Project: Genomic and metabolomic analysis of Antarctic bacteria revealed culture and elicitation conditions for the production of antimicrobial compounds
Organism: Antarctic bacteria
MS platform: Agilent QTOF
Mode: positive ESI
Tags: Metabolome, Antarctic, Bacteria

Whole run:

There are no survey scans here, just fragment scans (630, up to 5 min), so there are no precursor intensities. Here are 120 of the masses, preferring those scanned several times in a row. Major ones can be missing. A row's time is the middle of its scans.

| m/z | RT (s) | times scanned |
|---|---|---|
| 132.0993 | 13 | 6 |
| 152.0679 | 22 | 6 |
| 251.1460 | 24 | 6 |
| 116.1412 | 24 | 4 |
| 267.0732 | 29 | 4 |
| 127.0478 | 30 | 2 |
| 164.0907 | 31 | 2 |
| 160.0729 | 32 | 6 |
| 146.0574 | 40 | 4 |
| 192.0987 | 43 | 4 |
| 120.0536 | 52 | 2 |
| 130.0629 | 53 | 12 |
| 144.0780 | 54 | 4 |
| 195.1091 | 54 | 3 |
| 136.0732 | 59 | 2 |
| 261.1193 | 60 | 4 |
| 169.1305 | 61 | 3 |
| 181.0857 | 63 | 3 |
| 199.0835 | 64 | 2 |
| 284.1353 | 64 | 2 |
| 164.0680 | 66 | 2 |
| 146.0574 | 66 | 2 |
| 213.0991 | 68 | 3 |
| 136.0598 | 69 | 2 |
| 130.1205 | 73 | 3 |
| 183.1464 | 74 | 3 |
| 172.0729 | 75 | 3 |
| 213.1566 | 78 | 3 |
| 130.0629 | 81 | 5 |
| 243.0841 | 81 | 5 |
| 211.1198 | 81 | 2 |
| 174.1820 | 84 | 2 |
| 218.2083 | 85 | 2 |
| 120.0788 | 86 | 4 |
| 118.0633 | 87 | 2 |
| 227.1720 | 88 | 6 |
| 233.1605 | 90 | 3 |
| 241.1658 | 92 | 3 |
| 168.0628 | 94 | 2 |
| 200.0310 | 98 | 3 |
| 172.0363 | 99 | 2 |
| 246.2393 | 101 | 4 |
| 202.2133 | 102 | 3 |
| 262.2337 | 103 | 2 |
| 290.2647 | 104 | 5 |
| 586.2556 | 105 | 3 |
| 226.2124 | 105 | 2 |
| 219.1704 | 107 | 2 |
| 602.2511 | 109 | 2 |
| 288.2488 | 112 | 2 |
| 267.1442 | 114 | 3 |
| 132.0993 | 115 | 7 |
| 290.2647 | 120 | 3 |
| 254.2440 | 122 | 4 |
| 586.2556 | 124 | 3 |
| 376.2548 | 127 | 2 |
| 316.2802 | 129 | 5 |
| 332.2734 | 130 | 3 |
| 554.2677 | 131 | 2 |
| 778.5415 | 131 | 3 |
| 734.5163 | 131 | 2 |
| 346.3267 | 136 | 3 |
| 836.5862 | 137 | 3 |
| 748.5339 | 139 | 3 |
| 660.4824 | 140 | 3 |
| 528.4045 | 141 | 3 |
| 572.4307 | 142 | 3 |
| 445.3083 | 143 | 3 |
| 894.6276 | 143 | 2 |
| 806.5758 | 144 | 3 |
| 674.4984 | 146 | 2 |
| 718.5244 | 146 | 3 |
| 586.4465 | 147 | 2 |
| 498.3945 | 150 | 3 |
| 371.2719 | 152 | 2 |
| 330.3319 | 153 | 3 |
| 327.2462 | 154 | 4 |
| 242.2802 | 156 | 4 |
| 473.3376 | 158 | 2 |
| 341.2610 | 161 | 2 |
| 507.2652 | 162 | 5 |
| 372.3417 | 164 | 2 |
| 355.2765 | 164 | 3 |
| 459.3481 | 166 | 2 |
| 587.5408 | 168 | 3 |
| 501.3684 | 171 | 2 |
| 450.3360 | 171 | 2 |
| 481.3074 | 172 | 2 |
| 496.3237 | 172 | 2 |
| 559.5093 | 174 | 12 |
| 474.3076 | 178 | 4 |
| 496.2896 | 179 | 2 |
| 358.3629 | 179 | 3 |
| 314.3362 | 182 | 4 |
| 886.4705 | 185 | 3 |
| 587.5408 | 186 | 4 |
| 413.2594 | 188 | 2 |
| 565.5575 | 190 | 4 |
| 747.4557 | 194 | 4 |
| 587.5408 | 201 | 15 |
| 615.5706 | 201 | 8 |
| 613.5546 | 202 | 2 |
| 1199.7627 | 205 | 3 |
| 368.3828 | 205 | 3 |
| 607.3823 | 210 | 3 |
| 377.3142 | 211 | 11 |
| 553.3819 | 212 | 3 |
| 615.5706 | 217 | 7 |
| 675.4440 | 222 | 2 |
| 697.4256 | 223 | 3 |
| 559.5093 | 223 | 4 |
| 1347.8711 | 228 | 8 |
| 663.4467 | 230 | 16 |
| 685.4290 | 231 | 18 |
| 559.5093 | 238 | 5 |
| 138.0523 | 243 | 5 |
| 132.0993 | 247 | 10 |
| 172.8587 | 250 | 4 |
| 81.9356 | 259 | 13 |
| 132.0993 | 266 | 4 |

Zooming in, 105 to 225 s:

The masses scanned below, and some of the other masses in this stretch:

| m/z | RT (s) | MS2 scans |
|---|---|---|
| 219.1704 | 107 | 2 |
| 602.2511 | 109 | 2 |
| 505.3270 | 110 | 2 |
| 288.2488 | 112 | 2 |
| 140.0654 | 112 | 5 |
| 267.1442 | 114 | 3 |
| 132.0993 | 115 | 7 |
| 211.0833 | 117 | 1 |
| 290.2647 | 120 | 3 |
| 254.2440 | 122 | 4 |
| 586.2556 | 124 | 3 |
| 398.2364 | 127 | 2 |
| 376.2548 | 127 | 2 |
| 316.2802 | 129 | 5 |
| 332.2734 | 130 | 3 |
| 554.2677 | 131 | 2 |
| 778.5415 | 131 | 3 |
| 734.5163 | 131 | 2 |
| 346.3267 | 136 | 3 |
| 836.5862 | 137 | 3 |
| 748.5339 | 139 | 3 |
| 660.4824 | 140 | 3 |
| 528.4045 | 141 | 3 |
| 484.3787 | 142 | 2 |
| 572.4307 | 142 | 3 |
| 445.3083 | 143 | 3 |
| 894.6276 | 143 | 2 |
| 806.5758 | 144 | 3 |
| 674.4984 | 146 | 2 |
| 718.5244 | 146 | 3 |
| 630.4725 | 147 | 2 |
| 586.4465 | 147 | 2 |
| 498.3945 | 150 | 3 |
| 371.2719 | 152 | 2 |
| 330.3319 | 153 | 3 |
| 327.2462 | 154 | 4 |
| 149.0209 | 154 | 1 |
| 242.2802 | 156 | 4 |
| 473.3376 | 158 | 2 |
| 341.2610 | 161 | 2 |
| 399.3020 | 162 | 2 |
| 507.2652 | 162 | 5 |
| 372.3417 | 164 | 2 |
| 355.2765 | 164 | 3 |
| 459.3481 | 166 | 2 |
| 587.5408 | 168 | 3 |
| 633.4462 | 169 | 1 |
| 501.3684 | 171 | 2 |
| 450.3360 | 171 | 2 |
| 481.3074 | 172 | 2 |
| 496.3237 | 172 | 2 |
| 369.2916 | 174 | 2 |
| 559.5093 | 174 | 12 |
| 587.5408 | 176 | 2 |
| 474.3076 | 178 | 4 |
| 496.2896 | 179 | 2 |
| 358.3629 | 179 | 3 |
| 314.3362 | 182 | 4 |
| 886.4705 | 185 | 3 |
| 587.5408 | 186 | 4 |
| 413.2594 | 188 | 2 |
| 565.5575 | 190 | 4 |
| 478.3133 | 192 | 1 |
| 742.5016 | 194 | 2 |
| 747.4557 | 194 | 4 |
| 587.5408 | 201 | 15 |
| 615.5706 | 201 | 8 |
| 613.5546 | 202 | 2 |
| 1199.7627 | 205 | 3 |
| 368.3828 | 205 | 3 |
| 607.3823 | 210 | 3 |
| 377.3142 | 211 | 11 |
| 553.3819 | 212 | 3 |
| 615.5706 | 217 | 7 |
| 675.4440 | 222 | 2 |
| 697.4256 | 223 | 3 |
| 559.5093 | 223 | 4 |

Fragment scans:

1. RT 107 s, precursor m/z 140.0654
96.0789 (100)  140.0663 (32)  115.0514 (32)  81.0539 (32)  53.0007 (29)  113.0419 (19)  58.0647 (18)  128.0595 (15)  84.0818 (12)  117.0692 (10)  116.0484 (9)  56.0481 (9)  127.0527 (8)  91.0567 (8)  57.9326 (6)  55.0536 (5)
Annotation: Low-mass fragments fit 56.0481 C3H6N+. Formula: undetermined. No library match.

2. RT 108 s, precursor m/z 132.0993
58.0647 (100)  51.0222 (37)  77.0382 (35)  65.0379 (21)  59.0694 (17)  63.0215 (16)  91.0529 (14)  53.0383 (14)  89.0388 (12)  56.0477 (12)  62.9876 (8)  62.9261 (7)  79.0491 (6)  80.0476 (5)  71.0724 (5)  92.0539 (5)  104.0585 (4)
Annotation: Low-mass fragments fit 58.0647 C3H8N+, 56.0477 C3H6N+. Formula: undetermined. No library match.

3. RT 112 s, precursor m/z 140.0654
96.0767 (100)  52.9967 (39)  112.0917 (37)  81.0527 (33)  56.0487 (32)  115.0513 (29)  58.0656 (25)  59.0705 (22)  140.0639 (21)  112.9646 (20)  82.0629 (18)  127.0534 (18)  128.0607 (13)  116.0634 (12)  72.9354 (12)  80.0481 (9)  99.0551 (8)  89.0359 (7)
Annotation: Mass differences fit CO2 to 96.0767. Formula: undetermined. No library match.

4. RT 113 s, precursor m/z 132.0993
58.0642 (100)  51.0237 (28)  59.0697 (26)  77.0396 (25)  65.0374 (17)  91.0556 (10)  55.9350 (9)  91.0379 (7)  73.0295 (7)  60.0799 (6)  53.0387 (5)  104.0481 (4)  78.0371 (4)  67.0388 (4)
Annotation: Low-mass fragments fit 60.0799 C3H10N+, 58.0642 C3H8N+. Formula: undetermined. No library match.

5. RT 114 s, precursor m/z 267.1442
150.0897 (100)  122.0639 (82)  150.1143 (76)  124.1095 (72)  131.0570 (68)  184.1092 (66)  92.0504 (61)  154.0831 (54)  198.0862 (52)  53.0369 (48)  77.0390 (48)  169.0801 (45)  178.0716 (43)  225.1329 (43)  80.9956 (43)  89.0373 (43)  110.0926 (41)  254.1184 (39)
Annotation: Mass differences fit C2H2O to 225.1329. Low-mass fragments fit 77.0390 C6H5+. Formula: undetermined. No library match.

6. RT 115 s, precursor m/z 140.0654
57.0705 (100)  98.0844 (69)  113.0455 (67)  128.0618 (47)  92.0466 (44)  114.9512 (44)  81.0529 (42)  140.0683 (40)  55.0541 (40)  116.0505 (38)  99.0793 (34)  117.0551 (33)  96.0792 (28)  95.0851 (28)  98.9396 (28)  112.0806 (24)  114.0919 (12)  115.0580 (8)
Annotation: Formula: undetermined. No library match.

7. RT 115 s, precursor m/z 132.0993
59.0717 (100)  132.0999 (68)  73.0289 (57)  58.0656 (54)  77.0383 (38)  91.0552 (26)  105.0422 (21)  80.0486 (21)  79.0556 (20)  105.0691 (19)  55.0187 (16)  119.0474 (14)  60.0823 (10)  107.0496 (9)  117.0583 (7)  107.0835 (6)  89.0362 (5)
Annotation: Low-mass fragments fit 58.0656 C3H8N+. Formula: undetermined. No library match.

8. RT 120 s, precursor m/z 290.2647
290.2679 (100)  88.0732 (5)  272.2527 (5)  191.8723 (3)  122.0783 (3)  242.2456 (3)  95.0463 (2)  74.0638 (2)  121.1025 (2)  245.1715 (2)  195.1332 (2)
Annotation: Composition C16H36NO3+; not identified further. This scan alone may not settle the call.

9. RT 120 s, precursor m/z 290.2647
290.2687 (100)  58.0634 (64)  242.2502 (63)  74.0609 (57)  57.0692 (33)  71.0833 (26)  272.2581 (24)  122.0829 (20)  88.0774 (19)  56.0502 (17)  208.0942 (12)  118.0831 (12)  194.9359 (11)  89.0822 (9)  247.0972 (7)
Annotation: Composition C16H36NO3+; not identified further. This scan alone may not settle the call. (p = 0.96).
Assigned peaks: 56.0502: C3H6N+ | 57.0692: C4H9+ | 58.0634: C3H8N+ | 74.0609: C3H8NO+ | 272.2581: C16H34NO2+ loss of H2O | 290.2687: precursor

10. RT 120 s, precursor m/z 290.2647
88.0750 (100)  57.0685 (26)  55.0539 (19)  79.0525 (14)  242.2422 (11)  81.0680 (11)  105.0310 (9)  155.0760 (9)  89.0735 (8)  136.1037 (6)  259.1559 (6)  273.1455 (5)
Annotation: Likely formula C16H35NO3 ([M+H]+, ion C16H36NO3+). (p = 0.80). Likely class: Organonitrogen compounds. This scan alone may not settle the call.
Candidates for C16H35NO3 [M+H]+, with the chance of each: N,N-bis(2-hydroxyethyl)dodecan-1-amine oxide, CCCCCCCCCCCC[N+]([O-])(CCO)CCO, p=0.40 | none of these, p=0.60
Assigned peaks: 55.0539: C4H7+ | 57.0685: C4H9+ | 79.0525: C6H7+ | 81.0680: C6H9+ | 88.0750: C4H10NO+

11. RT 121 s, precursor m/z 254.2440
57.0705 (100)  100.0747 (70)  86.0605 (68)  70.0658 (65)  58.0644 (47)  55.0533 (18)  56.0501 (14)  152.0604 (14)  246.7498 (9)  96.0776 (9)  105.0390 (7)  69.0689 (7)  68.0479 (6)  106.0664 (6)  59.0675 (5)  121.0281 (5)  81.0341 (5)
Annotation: Likely formula C16H31NO ([M+H]+, ion C16H32NO+). (p = 0.75).
Assigned peaks: 55.0533: C4H7+ | 56.0501: C3H6N+ | 57.0705: C4H9+ | 58.0644: C3H8N+ | 68.0479: C4H6N+ | 69.0689: C5H9+ | 70.0658: C4H8N+ | 81.0341: C5H5O+ | 86.0605: C4H8NO+ | 100.0747: C5H10NO+

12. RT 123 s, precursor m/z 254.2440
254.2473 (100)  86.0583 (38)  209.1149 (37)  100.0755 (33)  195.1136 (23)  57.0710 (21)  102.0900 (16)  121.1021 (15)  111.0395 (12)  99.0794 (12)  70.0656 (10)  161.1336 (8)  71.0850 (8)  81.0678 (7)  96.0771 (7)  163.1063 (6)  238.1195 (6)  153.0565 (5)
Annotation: Likely formula C16H31NO ([M+H]+, ion C16H32NO+). This scan alone may not settle the call. (p = 0.73).
Assigned peaks: 57.0710: C4H9+ | 70.0656: C4H8N+ | 71.0850: C5H11+ | 86.0583: C4H8NO+ | 99.0794: C6H11O+ | 100.0755: C5H10NO+ | 102.0900: C5H12NO+ | 121.1021: C9H13+ | 254.2473: precursor

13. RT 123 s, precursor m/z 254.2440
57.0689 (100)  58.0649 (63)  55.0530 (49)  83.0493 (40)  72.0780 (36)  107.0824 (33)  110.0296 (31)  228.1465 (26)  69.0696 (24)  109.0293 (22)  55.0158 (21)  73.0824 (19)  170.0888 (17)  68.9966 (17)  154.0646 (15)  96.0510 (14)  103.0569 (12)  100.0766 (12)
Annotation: Ion formula probably C16H32NO+. This scan alone may not settle the call. (p = 0.89).
Assigned peaks: 55.0530: C4H7+ | 57.0689: C4H9+ | 58.0649: C3H8N+ | 69.0696: C5H9+ | 83.0493: C5H7O+ | 100.0766: C5H10NO+

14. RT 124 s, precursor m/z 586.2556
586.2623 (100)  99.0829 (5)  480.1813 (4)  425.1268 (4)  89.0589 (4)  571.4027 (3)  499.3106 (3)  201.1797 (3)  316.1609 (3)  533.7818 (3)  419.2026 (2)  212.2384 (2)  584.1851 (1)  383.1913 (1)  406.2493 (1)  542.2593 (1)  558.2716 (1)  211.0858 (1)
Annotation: Low-mass fragments fit 89.0589 C4H9O2+. Often a marker: 89.0589 (polyethylene glycol unit); isomers are possible. Formula: undetermined. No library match.

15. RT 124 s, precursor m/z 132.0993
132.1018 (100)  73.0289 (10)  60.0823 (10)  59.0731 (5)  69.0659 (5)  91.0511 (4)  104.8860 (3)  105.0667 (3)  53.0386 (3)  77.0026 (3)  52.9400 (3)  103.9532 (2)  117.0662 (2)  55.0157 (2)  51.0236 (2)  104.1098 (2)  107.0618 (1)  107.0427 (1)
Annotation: Formula: undetermined. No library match.

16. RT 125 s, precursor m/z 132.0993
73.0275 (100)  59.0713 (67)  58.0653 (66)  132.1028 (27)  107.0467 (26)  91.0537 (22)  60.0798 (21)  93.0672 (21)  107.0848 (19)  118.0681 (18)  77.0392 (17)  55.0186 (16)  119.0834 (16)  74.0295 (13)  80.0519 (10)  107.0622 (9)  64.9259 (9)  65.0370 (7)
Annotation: Low-mass fragments fit 73.0275 C3H5O2+, 60.0798 C3H10N+, 58.0653 C3H8N+. Formula: undetermined. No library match.

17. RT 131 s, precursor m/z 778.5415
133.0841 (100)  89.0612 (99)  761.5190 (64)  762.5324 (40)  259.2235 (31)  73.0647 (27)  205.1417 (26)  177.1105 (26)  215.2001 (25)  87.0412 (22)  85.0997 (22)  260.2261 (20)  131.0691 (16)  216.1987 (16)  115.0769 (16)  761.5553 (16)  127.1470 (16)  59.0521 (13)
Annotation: Mass differences fit NH3 to 761.5190. Low-mass fragments fit 127.1470 C9H19+, 85.0997 C6H13+. Formula: undetermined. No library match.

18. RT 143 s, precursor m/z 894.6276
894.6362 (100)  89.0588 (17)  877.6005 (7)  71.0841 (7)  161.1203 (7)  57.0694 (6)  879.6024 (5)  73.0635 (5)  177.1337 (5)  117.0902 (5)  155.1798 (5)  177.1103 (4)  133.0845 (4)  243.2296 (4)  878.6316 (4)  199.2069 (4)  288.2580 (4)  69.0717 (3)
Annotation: Mass differences fit NH3 to 877.6005. Low-mass fragments fit 155.1798 C11H23+, 89.0588 C4H9O2+, 71.0841 C5H11+, 57.0694 C4H9+. Often a marker: 89.0588 (polyethylene glycol unit); isomers are possible. Formula: undetermined. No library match.

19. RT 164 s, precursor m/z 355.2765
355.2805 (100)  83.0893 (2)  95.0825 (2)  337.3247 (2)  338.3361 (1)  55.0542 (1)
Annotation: Reads as siloxane background ion. This scan alone may not settle the call. (p = 0.93)

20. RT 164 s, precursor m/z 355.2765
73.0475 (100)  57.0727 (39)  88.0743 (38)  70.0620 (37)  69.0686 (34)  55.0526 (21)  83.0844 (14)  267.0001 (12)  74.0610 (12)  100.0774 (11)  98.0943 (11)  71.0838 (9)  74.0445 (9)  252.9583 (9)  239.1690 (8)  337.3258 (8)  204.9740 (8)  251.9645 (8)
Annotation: Reads as siloxane background ion. This scan alone may not settle the call. (p = 0.93)

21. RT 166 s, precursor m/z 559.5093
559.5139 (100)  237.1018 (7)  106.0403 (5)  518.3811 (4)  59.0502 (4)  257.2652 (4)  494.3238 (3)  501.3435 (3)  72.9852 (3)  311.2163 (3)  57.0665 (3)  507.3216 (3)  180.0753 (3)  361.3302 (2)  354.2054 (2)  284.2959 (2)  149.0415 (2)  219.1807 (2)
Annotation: Composition C34H68N2NaO2+; not identified further. This ion alone may not settle the call.

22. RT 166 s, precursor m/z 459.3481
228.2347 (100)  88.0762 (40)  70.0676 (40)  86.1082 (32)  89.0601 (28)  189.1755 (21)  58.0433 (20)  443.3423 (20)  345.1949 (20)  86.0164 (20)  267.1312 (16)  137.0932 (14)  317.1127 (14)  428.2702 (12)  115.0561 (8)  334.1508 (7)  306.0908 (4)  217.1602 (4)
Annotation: Low-mass fragments fit 89.0601 C4H9O2+, 88.0762 C4H10NO+. Often a marker: 89.0601 (polyethylene glycol unit); isomers are possible. Formula: undetermined. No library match.

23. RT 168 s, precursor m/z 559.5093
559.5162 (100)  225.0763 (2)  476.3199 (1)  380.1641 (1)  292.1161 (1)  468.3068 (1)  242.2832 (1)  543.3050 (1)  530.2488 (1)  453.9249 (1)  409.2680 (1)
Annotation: Ion formula probably C34H68N2NaO2+. This ion alone may not settle the call.

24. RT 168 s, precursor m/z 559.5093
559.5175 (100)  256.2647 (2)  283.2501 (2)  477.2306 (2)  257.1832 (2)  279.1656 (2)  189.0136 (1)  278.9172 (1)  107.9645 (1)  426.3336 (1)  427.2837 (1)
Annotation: Ion formula probably C34H68N2NaO2+. This ion alone may not settle the call.

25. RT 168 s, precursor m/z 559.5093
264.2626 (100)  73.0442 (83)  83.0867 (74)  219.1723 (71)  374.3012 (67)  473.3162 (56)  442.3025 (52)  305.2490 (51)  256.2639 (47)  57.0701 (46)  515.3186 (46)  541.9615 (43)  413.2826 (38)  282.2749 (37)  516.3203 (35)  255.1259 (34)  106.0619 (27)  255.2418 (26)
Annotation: Ion formula probably C34H68N2NaO2+. This ion alone may not settle the call.

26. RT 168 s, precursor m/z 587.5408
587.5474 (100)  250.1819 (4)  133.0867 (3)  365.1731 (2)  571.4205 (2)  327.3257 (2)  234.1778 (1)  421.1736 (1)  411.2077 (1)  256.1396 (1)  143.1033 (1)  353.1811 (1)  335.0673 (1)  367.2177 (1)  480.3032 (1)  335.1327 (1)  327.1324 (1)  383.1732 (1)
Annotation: Ion formula probably C36H72N2NaO2+. This ion alone may not settle the call.

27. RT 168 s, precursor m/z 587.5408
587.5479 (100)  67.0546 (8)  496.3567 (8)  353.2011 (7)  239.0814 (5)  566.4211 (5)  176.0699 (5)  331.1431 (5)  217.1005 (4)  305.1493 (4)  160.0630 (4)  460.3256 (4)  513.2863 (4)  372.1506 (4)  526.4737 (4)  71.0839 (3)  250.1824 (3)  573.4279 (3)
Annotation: Ion formula probably C36H72N2NaO2+. This ion alone may not settle the call.

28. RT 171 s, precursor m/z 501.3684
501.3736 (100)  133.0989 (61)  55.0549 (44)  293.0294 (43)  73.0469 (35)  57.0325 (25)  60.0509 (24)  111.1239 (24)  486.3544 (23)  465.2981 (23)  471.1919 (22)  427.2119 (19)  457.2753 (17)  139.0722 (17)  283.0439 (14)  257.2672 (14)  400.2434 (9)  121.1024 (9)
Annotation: Low-mass fragments fit 121.1024 C9H13+, 57.0325 C3H5O+, 55.0549 C4H7+. Formula: undetermined. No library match.

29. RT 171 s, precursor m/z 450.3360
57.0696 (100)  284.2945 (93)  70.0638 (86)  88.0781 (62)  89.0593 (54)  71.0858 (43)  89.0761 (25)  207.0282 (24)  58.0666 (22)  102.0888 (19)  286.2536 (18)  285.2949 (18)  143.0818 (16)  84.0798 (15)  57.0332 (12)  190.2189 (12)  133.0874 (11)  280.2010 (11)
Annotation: Low-mass fragments fit 89.0593 C4H9O2+, 84.0798 C5H10N+, 71.0858 C5H11+, 70.0638 C4H8N+, 57.0696 C4H9+, 57.0332 C3H5O+. Often a marker: 89.0593 (polyethylene glycol unit), 84.0798 (lysine or pipecolate immonium), 70.0638 (proline immonium); isomers are possible. Formula: undetermined. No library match.

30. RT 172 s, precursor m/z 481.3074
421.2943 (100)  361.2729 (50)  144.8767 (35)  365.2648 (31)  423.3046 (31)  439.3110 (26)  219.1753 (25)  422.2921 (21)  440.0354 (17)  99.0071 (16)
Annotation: Likely formula C25H46O7 ([M+Na]+, ion C25H46NaO7+). This scan alone may not settle the call. (p = 0.84).
Candidates for C25H46O7 [M+Na]+, with the chance of each: CCCCCCCCCCCCCCCC(CC(=O)OC(CO)COC(C)=O)OC(C)=O, p=0.13 | none of these, p=0.87
Assigned peaks: 99.0071: C4H3O3+ | 219.1753: C15H23O+ | 423.3046: C23H44NaO5+ loss of C2H2O2

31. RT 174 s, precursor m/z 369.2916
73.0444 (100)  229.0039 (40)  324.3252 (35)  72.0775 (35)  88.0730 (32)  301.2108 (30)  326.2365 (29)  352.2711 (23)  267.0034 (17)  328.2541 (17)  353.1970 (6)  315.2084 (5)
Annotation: Reads as siloxane background ion. This scan alone may not settle the call. (p = 0.93)

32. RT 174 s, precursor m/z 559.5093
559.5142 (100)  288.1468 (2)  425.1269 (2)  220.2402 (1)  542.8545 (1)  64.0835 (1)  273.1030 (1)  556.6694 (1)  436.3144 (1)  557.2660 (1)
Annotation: Ion formula probably C34H68N2NaO2+. This ion alone may not settle the call.

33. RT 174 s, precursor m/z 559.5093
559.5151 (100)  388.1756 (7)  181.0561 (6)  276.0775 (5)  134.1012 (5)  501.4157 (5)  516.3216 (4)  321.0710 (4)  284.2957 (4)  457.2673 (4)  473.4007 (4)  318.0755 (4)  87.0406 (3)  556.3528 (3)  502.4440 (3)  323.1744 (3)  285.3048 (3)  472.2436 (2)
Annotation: Ion formula probably C34H68N2NaO2+. This ion alone may not settle the call.

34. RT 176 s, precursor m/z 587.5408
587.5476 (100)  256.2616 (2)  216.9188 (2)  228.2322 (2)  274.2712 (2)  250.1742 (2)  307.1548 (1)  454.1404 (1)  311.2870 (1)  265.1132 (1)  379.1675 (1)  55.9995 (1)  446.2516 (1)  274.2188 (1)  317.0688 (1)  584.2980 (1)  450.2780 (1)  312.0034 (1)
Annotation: Ion formula probably C36H72N2NaO2+. This ion alone may not settle the call.

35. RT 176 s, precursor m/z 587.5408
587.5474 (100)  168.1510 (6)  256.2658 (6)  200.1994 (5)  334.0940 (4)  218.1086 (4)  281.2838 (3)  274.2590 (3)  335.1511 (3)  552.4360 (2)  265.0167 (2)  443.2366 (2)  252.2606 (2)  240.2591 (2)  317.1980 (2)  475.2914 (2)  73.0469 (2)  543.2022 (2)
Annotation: Ion formula probably C36H72N2NaO2+. This ion alone may not settle the call.

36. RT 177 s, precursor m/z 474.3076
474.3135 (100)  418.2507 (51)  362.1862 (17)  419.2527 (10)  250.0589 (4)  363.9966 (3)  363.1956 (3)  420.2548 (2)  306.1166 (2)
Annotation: Ion formula probably C28H45NO3P+. (p = 0.53).
Candidates for C28H44NO3P [M+H]+, with the chance of each: CC(C)(C)c1ccc(OP(N)(=O)Oc2ccc(C(C)(C)C)cc2C(C)(C)C)c(C(C)(C)C)c1 (in silico), p=0.13 | none of these, p=0.87
Assigned peaks: 362.1862: C20H29NO3P+ | 418.2507: C24H37NO3P+ loss of C4H8 | 474.3135: precursor

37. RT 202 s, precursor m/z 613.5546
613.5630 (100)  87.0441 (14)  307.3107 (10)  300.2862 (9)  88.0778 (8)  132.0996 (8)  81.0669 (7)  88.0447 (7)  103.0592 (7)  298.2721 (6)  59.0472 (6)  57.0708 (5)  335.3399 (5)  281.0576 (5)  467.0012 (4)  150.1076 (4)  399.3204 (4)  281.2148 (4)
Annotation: Low-mass fragments fit 87.0441 C4H7O2+, 57.0708 C4H9+. Formula: undetermined. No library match.

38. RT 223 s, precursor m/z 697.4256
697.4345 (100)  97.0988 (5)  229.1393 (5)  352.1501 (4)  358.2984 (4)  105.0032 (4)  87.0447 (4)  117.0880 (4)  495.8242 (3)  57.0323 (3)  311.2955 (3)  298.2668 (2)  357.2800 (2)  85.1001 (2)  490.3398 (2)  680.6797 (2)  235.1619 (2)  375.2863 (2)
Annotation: Low-mass fragments fit 87.0447 C4H7O2+, 85.1001 C6H13+, 57.0323 C3H5O+. Formula: undetermined. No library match.

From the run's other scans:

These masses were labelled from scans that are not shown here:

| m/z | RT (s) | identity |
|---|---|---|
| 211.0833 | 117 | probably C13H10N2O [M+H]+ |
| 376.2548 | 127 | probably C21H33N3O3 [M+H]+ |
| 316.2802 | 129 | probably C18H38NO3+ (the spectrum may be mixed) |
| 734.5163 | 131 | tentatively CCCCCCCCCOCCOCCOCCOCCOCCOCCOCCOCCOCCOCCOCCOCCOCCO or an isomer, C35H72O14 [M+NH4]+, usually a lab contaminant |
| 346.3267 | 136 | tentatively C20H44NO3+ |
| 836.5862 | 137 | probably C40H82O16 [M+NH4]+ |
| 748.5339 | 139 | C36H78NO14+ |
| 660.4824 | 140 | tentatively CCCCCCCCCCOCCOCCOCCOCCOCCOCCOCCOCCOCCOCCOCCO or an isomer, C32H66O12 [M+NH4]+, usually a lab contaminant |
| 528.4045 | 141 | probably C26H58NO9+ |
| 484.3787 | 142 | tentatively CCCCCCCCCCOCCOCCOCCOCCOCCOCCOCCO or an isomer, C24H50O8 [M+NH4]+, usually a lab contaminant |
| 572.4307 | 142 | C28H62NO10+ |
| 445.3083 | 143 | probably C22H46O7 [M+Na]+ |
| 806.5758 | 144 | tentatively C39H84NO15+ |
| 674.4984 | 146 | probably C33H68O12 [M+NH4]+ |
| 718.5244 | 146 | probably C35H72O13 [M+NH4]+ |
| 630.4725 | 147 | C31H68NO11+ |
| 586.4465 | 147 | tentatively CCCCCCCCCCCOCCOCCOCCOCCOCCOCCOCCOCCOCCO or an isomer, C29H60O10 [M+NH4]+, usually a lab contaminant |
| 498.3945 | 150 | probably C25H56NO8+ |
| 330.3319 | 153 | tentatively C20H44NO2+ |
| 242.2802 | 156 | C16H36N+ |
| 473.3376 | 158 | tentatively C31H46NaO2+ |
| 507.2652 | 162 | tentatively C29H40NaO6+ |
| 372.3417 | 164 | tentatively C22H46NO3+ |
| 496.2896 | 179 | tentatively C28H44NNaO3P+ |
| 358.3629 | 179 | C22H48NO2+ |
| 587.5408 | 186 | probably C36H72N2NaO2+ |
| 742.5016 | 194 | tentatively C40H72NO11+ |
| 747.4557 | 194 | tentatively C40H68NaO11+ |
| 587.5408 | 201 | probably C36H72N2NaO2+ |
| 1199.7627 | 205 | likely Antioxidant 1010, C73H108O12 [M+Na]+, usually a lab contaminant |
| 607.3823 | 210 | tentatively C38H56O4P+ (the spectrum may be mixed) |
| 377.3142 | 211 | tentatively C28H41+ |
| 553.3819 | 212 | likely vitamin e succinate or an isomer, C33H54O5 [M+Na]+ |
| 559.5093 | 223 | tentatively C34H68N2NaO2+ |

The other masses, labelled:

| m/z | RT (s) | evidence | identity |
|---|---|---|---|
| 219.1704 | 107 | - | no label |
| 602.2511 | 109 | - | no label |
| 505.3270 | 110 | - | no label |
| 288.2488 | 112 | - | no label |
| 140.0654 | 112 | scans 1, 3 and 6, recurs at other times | no label (perhaps background, or a peak's tail) |
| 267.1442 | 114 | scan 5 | no label |
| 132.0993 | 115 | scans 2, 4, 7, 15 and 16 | no label |
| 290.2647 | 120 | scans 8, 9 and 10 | probably C16H35NO3 [M+H]+ |
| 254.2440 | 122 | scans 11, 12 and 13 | probably C16H31NO [M+H]+ |
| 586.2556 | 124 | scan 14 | no label |
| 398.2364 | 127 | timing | probably [M+Na]+ of the molecule that gives 376.2548 (C21H33N3O3) |
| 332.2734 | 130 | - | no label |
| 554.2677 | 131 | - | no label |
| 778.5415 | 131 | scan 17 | no label |
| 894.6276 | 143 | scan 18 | no label |
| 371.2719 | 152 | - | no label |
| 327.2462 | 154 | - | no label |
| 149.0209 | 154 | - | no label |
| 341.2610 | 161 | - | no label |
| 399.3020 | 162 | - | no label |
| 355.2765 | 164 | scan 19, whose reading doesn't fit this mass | no label |
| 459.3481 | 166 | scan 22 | no label |
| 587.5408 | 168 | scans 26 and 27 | tentatively C36H72N2NaO2+ |
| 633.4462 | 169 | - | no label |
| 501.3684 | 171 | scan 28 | no label |
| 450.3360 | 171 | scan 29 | no label |
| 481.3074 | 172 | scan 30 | probably C25H46O7 [M+Na]+ |
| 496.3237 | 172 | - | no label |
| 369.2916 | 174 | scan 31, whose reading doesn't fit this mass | no label |
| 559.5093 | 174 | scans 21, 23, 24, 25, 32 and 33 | probably C34H68N2NaO2+ |
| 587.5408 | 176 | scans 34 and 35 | tentatively C36H72N2NaO2+ |
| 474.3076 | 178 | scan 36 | tentatively C28H45NO3P+ |
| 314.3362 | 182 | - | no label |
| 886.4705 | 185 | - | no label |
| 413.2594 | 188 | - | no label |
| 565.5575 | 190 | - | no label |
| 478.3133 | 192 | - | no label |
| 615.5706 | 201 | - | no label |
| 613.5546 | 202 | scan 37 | no label |
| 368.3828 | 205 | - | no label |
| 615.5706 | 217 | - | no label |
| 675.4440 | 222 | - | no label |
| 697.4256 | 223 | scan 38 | no label |

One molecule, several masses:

- At 127 s, 2 masses probably come from one molecule, C21H33N3O3: 376.2548 [M+H]+ and 398.2364 [M+Na]+.